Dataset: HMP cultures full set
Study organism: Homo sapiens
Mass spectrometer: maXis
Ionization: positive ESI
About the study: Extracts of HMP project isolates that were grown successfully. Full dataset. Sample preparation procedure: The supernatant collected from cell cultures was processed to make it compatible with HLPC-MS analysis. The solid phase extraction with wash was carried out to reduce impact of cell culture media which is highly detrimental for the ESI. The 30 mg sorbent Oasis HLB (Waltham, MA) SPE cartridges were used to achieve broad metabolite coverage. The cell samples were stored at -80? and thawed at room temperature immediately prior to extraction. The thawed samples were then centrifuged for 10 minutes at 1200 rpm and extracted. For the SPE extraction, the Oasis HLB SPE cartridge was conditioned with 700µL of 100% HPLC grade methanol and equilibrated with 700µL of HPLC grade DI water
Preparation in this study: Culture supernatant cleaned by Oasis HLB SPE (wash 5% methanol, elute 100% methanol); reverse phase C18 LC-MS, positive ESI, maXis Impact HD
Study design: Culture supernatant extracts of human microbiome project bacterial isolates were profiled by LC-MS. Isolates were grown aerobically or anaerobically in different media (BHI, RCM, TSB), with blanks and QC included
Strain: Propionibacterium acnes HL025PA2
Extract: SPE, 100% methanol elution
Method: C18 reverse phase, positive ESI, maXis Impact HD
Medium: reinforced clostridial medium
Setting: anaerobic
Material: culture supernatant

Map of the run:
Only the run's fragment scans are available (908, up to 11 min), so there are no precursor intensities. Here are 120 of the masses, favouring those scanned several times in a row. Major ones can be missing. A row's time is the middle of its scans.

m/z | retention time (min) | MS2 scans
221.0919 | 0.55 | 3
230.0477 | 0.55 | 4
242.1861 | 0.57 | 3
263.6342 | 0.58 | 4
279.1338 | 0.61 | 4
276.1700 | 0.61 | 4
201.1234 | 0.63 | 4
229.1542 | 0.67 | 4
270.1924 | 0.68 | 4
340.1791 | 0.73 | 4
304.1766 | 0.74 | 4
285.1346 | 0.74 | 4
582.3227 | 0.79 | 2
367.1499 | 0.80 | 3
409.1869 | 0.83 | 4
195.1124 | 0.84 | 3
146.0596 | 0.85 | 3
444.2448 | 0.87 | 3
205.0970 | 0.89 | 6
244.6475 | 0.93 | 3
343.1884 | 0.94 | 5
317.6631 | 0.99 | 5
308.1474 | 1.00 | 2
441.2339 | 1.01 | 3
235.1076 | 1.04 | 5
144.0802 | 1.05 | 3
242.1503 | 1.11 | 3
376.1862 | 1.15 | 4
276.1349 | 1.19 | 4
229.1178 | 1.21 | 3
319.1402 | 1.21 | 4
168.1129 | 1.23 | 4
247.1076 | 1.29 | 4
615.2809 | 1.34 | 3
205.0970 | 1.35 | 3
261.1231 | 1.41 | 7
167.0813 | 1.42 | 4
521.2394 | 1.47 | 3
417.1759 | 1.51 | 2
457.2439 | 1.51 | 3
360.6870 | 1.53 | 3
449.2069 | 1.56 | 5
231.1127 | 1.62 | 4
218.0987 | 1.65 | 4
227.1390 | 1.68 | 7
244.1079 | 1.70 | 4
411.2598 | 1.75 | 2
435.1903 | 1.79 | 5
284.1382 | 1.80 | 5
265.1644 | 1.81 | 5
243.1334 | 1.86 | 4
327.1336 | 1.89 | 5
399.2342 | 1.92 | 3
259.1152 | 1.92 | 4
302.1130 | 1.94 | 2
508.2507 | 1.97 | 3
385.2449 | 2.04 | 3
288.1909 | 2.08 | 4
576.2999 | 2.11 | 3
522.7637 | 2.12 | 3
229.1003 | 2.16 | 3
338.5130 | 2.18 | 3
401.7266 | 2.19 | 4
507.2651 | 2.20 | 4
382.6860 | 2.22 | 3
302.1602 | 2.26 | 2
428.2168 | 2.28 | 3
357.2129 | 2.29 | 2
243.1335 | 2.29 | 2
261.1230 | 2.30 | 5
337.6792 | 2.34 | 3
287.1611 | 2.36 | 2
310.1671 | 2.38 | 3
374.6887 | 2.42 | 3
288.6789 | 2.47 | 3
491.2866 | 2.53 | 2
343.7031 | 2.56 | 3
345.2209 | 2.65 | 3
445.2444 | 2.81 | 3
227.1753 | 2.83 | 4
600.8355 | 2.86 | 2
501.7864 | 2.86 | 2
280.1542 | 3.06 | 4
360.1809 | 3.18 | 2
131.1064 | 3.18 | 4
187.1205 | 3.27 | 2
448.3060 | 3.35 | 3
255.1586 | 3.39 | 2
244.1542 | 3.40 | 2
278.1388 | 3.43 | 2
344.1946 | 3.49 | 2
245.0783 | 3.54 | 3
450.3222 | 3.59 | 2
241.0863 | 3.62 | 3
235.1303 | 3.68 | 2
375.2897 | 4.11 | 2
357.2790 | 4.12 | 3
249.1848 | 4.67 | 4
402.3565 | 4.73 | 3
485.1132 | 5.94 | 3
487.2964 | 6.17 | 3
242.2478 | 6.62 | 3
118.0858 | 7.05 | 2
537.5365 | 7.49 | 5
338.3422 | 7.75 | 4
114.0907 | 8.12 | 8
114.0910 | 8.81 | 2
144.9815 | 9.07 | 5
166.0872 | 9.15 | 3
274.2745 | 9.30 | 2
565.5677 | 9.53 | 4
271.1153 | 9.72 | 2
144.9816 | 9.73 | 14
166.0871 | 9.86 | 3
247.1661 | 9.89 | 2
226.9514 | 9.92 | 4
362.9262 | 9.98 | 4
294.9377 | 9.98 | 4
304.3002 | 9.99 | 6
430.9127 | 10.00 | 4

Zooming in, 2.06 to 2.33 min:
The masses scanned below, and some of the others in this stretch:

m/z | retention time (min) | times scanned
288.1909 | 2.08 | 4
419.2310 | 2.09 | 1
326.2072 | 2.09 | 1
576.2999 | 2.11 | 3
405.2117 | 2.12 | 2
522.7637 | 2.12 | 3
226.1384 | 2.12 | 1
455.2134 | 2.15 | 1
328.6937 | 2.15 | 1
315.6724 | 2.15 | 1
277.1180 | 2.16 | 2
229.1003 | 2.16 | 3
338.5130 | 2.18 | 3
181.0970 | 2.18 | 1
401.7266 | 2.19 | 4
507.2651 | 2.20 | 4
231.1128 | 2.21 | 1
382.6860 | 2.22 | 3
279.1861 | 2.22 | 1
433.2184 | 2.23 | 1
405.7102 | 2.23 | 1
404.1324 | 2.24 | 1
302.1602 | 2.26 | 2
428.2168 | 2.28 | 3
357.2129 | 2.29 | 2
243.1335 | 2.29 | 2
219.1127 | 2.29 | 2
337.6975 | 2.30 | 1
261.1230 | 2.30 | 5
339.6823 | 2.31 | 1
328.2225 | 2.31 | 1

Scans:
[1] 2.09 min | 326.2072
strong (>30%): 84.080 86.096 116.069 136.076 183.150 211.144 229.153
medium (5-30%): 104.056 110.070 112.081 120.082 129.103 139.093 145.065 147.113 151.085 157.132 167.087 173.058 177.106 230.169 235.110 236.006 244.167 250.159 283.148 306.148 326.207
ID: Best ion formula, uncertain: C16H28N3O4+.
Peak formulas, by exact mass:
  326.207 = C16H28N3O4+ precursor
  229.153 = C11H21N2O3+
  211.144 = C11H19N2O2+
  157.132 = C8H17N2O+
  151.085 = C8H11N2O+
  147.113 = C6H15N2O2+
  145.065 = C10H9O+
  136.076 = C8H10NO+
  129.103 = C6H13N2O+
  116.069 = C5H10NO2+
  86.096 = C5H12N+
  84.080 = C5H10N+
Chance of each structure for C16H27N3O4 [M+H]+:
  Pro-Leu-Pro, CC(C)CC(NC(=O)C1CCCN1)C(=O)N1CCCC1C(=O)O, p=20%
  Pro-Ile-Pro, CCC(C)C(NC(=O)C1CCCN1)C(=O)N1CCCC1C(=O)O, p=19%
  Leu-Pro-Pro, CC(C)CC(N)C(=O)N1CCCC1C(=O)N1CCCC1C(=O)O, p=8%
  something else, p=53%

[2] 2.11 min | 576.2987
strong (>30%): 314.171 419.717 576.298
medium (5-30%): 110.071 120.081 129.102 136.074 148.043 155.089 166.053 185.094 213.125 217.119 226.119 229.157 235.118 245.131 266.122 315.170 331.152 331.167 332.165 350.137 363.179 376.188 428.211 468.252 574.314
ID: Best ion formula, uncertain: C28H42N5O8+. A better scan would help confirm this.
Peak formulas, by exact mass:
  576.298 = C28H42N5O8+ precursor
  428.211 = C18H30N5O7+
  376.188 = C19H26N3O5+
  363.179 = C20H27O6+
  350.137 = C18H22O7+•
  331.167 = C18H23N2O4+
  331.152 = C19H23O5+
  315.170 = C18H23N2O3+
  314.171 = C14H24N3O5+
  266.122 = C10H20NO7+
  245.131 = C19H17+
  229.157 = C16H21O+
  217.119 = C9H17N2O4+
  213.125 = C13H15N3+•
  185.094 = C11H11N3+•
  136.074 = C6H8N4+•
  129.102 = C6H13N2O+
  120.081 = C8H10N+
  110.071 = C5H8N3+

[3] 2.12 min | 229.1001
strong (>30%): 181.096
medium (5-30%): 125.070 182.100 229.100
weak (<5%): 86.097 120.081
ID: Tentatively cyclo(methionylpropyl), CSCCC1NC(=O)C2CCCN2C1=O or a related isomer (C10H16N2O2S, [M+H]+).
Peak formulas, by exact mass:
  229.100 = C10H17N2O2S+ precursor
  181.096 = C9H13N2O2+
  125.070 = C6H9N2O+

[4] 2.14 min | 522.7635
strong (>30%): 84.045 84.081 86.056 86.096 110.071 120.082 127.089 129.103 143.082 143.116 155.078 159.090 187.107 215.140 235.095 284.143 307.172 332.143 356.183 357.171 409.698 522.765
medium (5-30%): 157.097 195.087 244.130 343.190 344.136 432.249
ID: Small ions: 129.103 C6H13N2O+, 86.096 C5H12N+, 84.081 C5H10N+, 84.045 C4H6NO+.

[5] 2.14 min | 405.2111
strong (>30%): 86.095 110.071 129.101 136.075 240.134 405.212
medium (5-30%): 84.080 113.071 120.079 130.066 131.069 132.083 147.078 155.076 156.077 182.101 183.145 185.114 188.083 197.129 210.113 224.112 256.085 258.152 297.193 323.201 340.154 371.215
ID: Best ion formula, uncertain: C20H29N4O5+. A better scan would help confirm this.
Peak formulas, by exact mass:
  405.212 = C20H29N4O5+ precursor
  256.085 = C14H12N2O3+•
  240.134 = C11H18N3O3+
  210.113 = C11H16NO3+
  197.129 = C10H17N2O2+
  188.083 = C12H12O2+•
  182.101 = C6H16NO5+
  156.077 = C6H10N3O2+
  147.078 = C8H9N3+•
  136.075 = C8H10NO+
  130.066 = C9H8N+
  129.101 = C6H13N2O+
  120.079 = C8H10N+
  113.071 = C5H9N2O+
  110.071 = C5H8N3+
  84.080 = C5H10N+

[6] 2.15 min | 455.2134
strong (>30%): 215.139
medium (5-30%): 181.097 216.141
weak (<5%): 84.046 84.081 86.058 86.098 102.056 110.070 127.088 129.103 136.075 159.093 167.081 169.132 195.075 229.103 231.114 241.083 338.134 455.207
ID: Best ion formula, uncertain: C20H31N4O8+.
Peak formulas, by exact mass:
  215.139 = C10H19N2O3+
  181.097 = C9H13N2O2+
  167.081 = C8H11N2O2+
  129.103 = C6H13N2O+

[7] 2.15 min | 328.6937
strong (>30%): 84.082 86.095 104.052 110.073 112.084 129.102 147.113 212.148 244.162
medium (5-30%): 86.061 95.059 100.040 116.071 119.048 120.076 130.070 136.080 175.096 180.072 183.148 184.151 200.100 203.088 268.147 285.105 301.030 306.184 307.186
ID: Small ions: 116.071 C5H10NO2+, 100.040 C4H6NO2+, 86.061 C4H8NO+.

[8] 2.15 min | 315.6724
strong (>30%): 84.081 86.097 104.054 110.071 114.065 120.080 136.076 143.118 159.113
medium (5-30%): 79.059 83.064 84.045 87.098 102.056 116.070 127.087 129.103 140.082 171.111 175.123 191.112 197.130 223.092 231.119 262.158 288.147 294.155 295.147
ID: Small ions: 86.097 C5H12N+, 84.081 C5H10N+, 84.045 C4H6NO+.

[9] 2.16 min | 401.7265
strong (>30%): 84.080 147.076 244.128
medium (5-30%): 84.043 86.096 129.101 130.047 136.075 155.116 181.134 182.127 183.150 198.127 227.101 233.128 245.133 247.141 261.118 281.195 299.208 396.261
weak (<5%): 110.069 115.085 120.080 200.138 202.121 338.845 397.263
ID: Small ions: 86.096 C5H12N+, 84.080 C5H10N+.

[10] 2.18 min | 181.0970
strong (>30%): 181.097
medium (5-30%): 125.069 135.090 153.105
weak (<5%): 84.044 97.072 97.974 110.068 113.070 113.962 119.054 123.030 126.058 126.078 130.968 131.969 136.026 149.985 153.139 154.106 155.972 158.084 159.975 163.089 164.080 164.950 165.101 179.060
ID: Ion formula C9H13N2O2+; adduct and structure open. Possibly formed in the source.

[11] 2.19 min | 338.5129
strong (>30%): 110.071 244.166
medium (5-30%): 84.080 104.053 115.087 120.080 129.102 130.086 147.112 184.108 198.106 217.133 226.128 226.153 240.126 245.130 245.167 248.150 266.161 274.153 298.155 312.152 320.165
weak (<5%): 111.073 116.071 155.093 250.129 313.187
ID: Small ions: 120.080 C8H10N+, 115.087 C5H11N2O+, 84.080 C5H10N+.

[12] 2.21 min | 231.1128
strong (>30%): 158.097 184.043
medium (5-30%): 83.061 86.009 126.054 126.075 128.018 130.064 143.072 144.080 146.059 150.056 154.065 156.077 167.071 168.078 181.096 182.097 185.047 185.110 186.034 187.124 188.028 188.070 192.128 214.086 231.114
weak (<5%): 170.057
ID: C13H15N2O2+; most likely C13H14N2O2 as [M+H]+. No structure assigned.

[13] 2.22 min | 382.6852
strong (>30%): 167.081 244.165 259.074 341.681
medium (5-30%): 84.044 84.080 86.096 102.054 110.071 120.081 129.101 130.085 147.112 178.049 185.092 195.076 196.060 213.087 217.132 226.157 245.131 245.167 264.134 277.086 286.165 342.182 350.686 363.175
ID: Small ions: 147.112 C6H15N2O2+, 120.081 C8H10N+, 102.054 C4H8NO2+, 86.096 C5H12N+, 84.080 C5H10N+, 84.044 C4H6NO+.

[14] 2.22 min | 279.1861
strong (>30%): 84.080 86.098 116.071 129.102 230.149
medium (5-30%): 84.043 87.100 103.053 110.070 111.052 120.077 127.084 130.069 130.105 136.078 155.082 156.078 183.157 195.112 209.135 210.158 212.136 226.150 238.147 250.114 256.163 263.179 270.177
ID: Best ion formula, uncertain: C19H23N2+. A better scan would help confirm this. Much of the strong signal is not assigned to this ion.

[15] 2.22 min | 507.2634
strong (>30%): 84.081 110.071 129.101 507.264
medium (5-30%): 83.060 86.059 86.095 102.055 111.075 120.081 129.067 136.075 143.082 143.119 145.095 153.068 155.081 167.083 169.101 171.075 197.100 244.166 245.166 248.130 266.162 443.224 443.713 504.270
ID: Small ions: 169.101 C13H13+, 120.081 C8H10N+, 102.055 C4H8NO2+, 86.095 C5H12N+, 86.059 C4H8NO+, 84.081 C5H10N+, 83.060 C4H7N2+.

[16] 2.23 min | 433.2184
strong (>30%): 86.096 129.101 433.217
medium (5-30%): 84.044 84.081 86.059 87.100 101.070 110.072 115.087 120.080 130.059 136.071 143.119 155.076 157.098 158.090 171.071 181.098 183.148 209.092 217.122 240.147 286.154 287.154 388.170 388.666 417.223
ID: C20H29N6O5+; most likely C20H28N6O5 as [M+H]+. No structure assigned. A better scan would help confirm this.
Peak formulas, by exact mass:
  433.217 = C20H29N6O5+ precursor
  388.170 = C19H24N4O5+•
  286.154 = C16H20N3O2+
  240.147 = C15H18N3+
  217.122 = C14H17O2+
  209.092 = C10H13N2O3+
  183.148 = C10H19N2O+
  157.098 = C7H13N2O2+
  136.071 = C3H10N3O3+
  129.101 = C6H13N2O+
  120.080 = C8H10N+
  115.087 = C5H11N2O+
  101.070 = C4H9N2O+
  86.096 = C5H12N+
  86.059 = C4H8NO+
  84.081 = C5H10N+
  84.044 = C4H6NO+
Chance of each structure:
  N=C(N)NCCCC(NC(=O)C1CCC(=O)N1)C(=O)NC(Cc1ccccc1)C(=O)O as [M+H]+ (in silico), p=11%
  Glu-Arg-Phe, NC(N)=NCCCC(NC(=O)C(N)CCC(=O)O)C(=O)NC(Cc1ccccc1)C(=O)O as [M+H-H2O]+, p=3%
  something else, p=86%

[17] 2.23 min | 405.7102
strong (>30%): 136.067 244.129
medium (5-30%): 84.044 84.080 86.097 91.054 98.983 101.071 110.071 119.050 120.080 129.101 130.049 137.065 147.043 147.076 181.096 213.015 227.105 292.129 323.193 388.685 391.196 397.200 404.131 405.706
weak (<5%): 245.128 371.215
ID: Small ions: 147.076 C5H11N2O3+, 130.049 C5H8NO3+, 120.080 C8H10N+, 101.071 C4H9N2O+, 91.054 C7H7+, 86.097 C5H12N+, 84.080 C5H10N+, 84.044 C4H6NO+.

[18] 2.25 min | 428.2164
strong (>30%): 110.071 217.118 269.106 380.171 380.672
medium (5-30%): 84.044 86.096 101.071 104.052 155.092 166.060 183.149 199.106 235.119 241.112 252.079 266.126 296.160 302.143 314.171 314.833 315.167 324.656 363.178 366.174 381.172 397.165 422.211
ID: Small ions: 101.071 C4H9N2O+, 86.096 C5H12N+, 84.044 C4H6NO+.

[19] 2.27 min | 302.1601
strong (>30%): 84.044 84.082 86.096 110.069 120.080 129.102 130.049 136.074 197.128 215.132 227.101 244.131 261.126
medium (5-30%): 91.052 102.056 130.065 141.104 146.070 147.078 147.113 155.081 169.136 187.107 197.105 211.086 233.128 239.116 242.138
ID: Losses from the precursor: C2H4O2 to 242.138. Small ions: 120.080 C8H10N+, 102.056 C4H8NO2+, 86.096 C5H12N+, 84.044 C4H6NO+.

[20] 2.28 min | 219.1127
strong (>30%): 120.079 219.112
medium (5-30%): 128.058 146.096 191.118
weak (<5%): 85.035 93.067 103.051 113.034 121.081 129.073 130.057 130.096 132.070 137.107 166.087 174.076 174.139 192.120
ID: Tentatively Cyclo(L-Phe-Ala), CC1NC(=O)C(Cc2ccccc2)NC1=O or a related isomer (C12H14N2O2, [M+H]+). Class: Carboxylic acids and derivatives.
Peak formulas, by exact mass:
  219.112 = C12H15N2O2+ precursor
  191.118 = C11H15N2O+
  146.096 = C10H12N+
  120.079 = C8H10N+
  113.034 = C4H5N2O2+

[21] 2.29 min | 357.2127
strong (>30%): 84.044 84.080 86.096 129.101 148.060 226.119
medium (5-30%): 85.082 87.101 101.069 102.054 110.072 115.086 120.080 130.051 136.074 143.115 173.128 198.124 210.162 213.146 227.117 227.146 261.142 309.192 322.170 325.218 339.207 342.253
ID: C16H29N4O5+; most likely C16H28N4O5 as [M+H]+. No structure assigned.
Peak formulas, by exact mass:
  309.192 = C15H25N4O3+
  227.117 = C14H15N2O+
  226.119 = C10H16N3O3+
  198.124 = C9H16N3O2+
  173.128 = C8H17N2O2+
  148.060 = C5H10NO4+
  130.051 = C8H6N2+•
  129.101 = C6H13N2O+
  120.080 = C8H10N+
  115.086 = C5H11N2O+
  110.072 = C5H8N3+
  102.054 = C4H8NO2+
  86.096 = C5H12N+
  84.080 = C5H10N+
  84.044 = C4H6NO+

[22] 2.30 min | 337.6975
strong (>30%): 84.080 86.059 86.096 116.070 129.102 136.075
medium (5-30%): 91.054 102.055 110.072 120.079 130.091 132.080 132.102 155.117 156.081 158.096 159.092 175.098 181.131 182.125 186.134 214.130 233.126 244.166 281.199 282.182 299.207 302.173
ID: Small ions: 116.070 C5H10NO2+, 102.055 C4H8NO2+, 91.054 C7H7+, 86.096 C5H12N+, 86.059 C4H8NO+, 84.080 C5H10N+.

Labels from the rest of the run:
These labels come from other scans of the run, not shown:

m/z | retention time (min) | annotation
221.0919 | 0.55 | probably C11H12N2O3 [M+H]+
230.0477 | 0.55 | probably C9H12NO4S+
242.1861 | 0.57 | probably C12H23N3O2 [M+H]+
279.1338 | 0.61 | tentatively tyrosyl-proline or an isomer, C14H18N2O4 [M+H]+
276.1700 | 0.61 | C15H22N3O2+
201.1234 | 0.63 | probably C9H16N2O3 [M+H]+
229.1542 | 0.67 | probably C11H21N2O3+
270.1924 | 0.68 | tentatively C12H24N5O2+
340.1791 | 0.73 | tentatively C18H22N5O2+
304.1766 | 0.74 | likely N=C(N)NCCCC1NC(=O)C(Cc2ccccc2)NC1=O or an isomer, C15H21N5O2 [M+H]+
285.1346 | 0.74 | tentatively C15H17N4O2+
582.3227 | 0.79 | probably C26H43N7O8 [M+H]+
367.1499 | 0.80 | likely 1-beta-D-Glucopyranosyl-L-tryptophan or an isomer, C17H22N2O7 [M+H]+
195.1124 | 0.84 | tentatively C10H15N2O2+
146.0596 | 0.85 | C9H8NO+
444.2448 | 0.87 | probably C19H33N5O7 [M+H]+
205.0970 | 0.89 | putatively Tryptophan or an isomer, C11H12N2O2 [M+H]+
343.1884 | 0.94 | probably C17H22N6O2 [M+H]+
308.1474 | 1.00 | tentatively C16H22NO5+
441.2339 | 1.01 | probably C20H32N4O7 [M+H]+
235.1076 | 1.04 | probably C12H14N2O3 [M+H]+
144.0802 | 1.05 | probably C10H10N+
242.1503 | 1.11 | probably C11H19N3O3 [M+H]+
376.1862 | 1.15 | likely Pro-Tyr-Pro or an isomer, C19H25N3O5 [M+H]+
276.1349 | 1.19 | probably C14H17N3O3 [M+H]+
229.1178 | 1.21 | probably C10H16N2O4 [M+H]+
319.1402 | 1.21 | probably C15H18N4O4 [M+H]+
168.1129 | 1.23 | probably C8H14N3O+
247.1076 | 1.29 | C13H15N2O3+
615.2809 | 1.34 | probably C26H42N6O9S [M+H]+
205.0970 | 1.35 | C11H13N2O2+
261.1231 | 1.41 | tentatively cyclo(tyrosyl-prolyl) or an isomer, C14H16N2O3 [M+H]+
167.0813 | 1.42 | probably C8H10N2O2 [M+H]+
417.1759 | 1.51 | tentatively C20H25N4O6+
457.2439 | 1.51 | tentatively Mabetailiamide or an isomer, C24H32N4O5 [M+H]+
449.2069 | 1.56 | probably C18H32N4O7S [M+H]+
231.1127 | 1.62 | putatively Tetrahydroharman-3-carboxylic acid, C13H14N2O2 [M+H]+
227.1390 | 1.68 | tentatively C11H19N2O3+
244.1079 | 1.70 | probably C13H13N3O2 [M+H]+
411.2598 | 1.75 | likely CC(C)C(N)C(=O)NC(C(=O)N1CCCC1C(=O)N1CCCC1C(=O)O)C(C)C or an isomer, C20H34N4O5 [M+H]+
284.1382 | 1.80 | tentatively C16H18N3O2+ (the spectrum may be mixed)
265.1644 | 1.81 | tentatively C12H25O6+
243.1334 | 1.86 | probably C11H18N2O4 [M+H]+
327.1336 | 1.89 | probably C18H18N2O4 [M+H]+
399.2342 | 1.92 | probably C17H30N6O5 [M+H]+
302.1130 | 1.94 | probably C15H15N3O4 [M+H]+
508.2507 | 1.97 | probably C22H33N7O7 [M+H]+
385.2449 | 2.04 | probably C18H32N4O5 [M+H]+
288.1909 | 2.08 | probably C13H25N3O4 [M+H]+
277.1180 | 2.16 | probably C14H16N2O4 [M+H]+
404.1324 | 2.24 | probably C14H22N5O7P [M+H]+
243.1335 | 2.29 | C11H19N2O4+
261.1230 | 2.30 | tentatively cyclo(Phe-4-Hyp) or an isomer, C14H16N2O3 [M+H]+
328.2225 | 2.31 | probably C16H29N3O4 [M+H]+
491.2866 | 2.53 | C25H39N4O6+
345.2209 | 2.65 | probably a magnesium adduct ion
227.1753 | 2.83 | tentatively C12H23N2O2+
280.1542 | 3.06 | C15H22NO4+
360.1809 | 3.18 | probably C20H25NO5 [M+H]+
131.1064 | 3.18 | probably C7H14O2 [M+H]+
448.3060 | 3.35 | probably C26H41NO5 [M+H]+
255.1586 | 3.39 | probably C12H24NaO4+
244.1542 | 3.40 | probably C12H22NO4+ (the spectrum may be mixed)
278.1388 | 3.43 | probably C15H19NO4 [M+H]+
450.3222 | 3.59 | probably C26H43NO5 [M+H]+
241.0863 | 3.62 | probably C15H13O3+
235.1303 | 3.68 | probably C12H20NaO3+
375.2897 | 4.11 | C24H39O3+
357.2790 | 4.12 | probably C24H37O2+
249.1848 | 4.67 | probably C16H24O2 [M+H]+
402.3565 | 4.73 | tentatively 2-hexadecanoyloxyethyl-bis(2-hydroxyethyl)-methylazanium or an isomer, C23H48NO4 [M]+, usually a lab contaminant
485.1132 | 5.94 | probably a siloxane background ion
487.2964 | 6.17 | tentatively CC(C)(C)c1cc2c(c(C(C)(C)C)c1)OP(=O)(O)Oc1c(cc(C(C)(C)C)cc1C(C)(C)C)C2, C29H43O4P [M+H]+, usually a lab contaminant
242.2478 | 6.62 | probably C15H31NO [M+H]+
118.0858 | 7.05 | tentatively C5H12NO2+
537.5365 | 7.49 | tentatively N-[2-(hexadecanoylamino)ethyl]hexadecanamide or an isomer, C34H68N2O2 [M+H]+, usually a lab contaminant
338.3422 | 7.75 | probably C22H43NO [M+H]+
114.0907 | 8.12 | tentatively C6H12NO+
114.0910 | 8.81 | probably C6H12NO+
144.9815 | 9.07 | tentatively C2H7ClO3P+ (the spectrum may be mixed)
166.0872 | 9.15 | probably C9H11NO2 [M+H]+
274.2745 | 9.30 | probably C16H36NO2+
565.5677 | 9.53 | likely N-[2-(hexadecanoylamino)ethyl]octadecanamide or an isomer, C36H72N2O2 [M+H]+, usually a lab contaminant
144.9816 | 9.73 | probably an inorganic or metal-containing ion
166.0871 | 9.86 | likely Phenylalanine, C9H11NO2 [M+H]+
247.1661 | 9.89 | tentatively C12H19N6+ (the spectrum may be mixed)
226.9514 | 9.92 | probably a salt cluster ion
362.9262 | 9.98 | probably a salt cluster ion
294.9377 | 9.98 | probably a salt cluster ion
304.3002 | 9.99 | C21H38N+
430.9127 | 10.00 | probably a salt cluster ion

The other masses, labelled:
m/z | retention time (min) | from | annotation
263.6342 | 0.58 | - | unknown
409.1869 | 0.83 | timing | probably [2M+H]+ of the molecule that gives 205.0970 (putatively Tryptophan or an isomer)
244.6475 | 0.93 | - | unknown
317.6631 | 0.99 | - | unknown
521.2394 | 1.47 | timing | probably [2M+H]+ of the molecule that gives 261.1231 (tentatively cyclo(tyrosyl-prolyl) or an isomer)
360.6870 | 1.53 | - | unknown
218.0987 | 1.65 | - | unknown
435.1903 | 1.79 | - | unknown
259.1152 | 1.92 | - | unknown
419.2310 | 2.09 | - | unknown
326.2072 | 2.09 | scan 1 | tentatively C16H28N3O4+
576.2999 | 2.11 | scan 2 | tentatively C28H42N5O8+
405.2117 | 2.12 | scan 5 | tentatively C20H29N4O5+
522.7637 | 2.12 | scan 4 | unknown
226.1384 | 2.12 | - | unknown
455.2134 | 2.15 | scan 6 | tentatively C20H31N4O8+
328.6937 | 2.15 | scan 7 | unknown
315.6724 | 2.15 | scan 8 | unknown
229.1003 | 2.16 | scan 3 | tentatively cyclo(methionylpropyl) or an isomer, C10H16N2O2S [M+H]+
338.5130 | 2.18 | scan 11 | unknown
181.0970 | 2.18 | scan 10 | probably C9H13N2O2+
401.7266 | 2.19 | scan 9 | unknown
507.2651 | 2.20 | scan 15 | unknown
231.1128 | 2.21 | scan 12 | probably C13H14N2O2 [M+H]+
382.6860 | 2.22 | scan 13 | unknown
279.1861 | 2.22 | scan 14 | tentatively C19H23N2+ (the spectrum may be mixed)
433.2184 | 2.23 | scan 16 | probably C20H28N6O5 [M+H]+
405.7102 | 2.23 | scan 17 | unknown
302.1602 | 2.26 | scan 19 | unknown
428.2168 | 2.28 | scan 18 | unknown
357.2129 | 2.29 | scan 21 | probably C16H28N4O5 [M+H]+
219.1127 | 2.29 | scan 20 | tentatively Cyclo(L-Phe-Ala) or an isomer, C12H14N2O2 [M+H]+
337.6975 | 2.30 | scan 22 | unknown
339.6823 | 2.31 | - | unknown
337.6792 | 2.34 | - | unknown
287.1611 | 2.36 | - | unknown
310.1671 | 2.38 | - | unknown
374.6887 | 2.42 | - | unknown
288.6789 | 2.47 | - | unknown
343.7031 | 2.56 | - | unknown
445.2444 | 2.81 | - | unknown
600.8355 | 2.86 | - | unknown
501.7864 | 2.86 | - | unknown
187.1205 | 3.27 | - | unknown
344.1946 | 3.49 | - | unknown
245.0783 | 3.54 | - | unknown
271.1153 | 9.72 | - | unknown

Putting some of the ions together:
- At 0.89 min, 2 masses probably come from one molecule, putatively Tryptophan or an isomer (C11H12N2O2): 205.0970 [M+H]+ and 409.1869 [2M+H]+.
- At 1.41 min, 2 masses probably come from one molecule, tentatively cyclo(tyrosyl-prolyl) or an isomer (C14H16N2O3): 261.1231 [M+H]+ and 521.2394 [2M+H]+.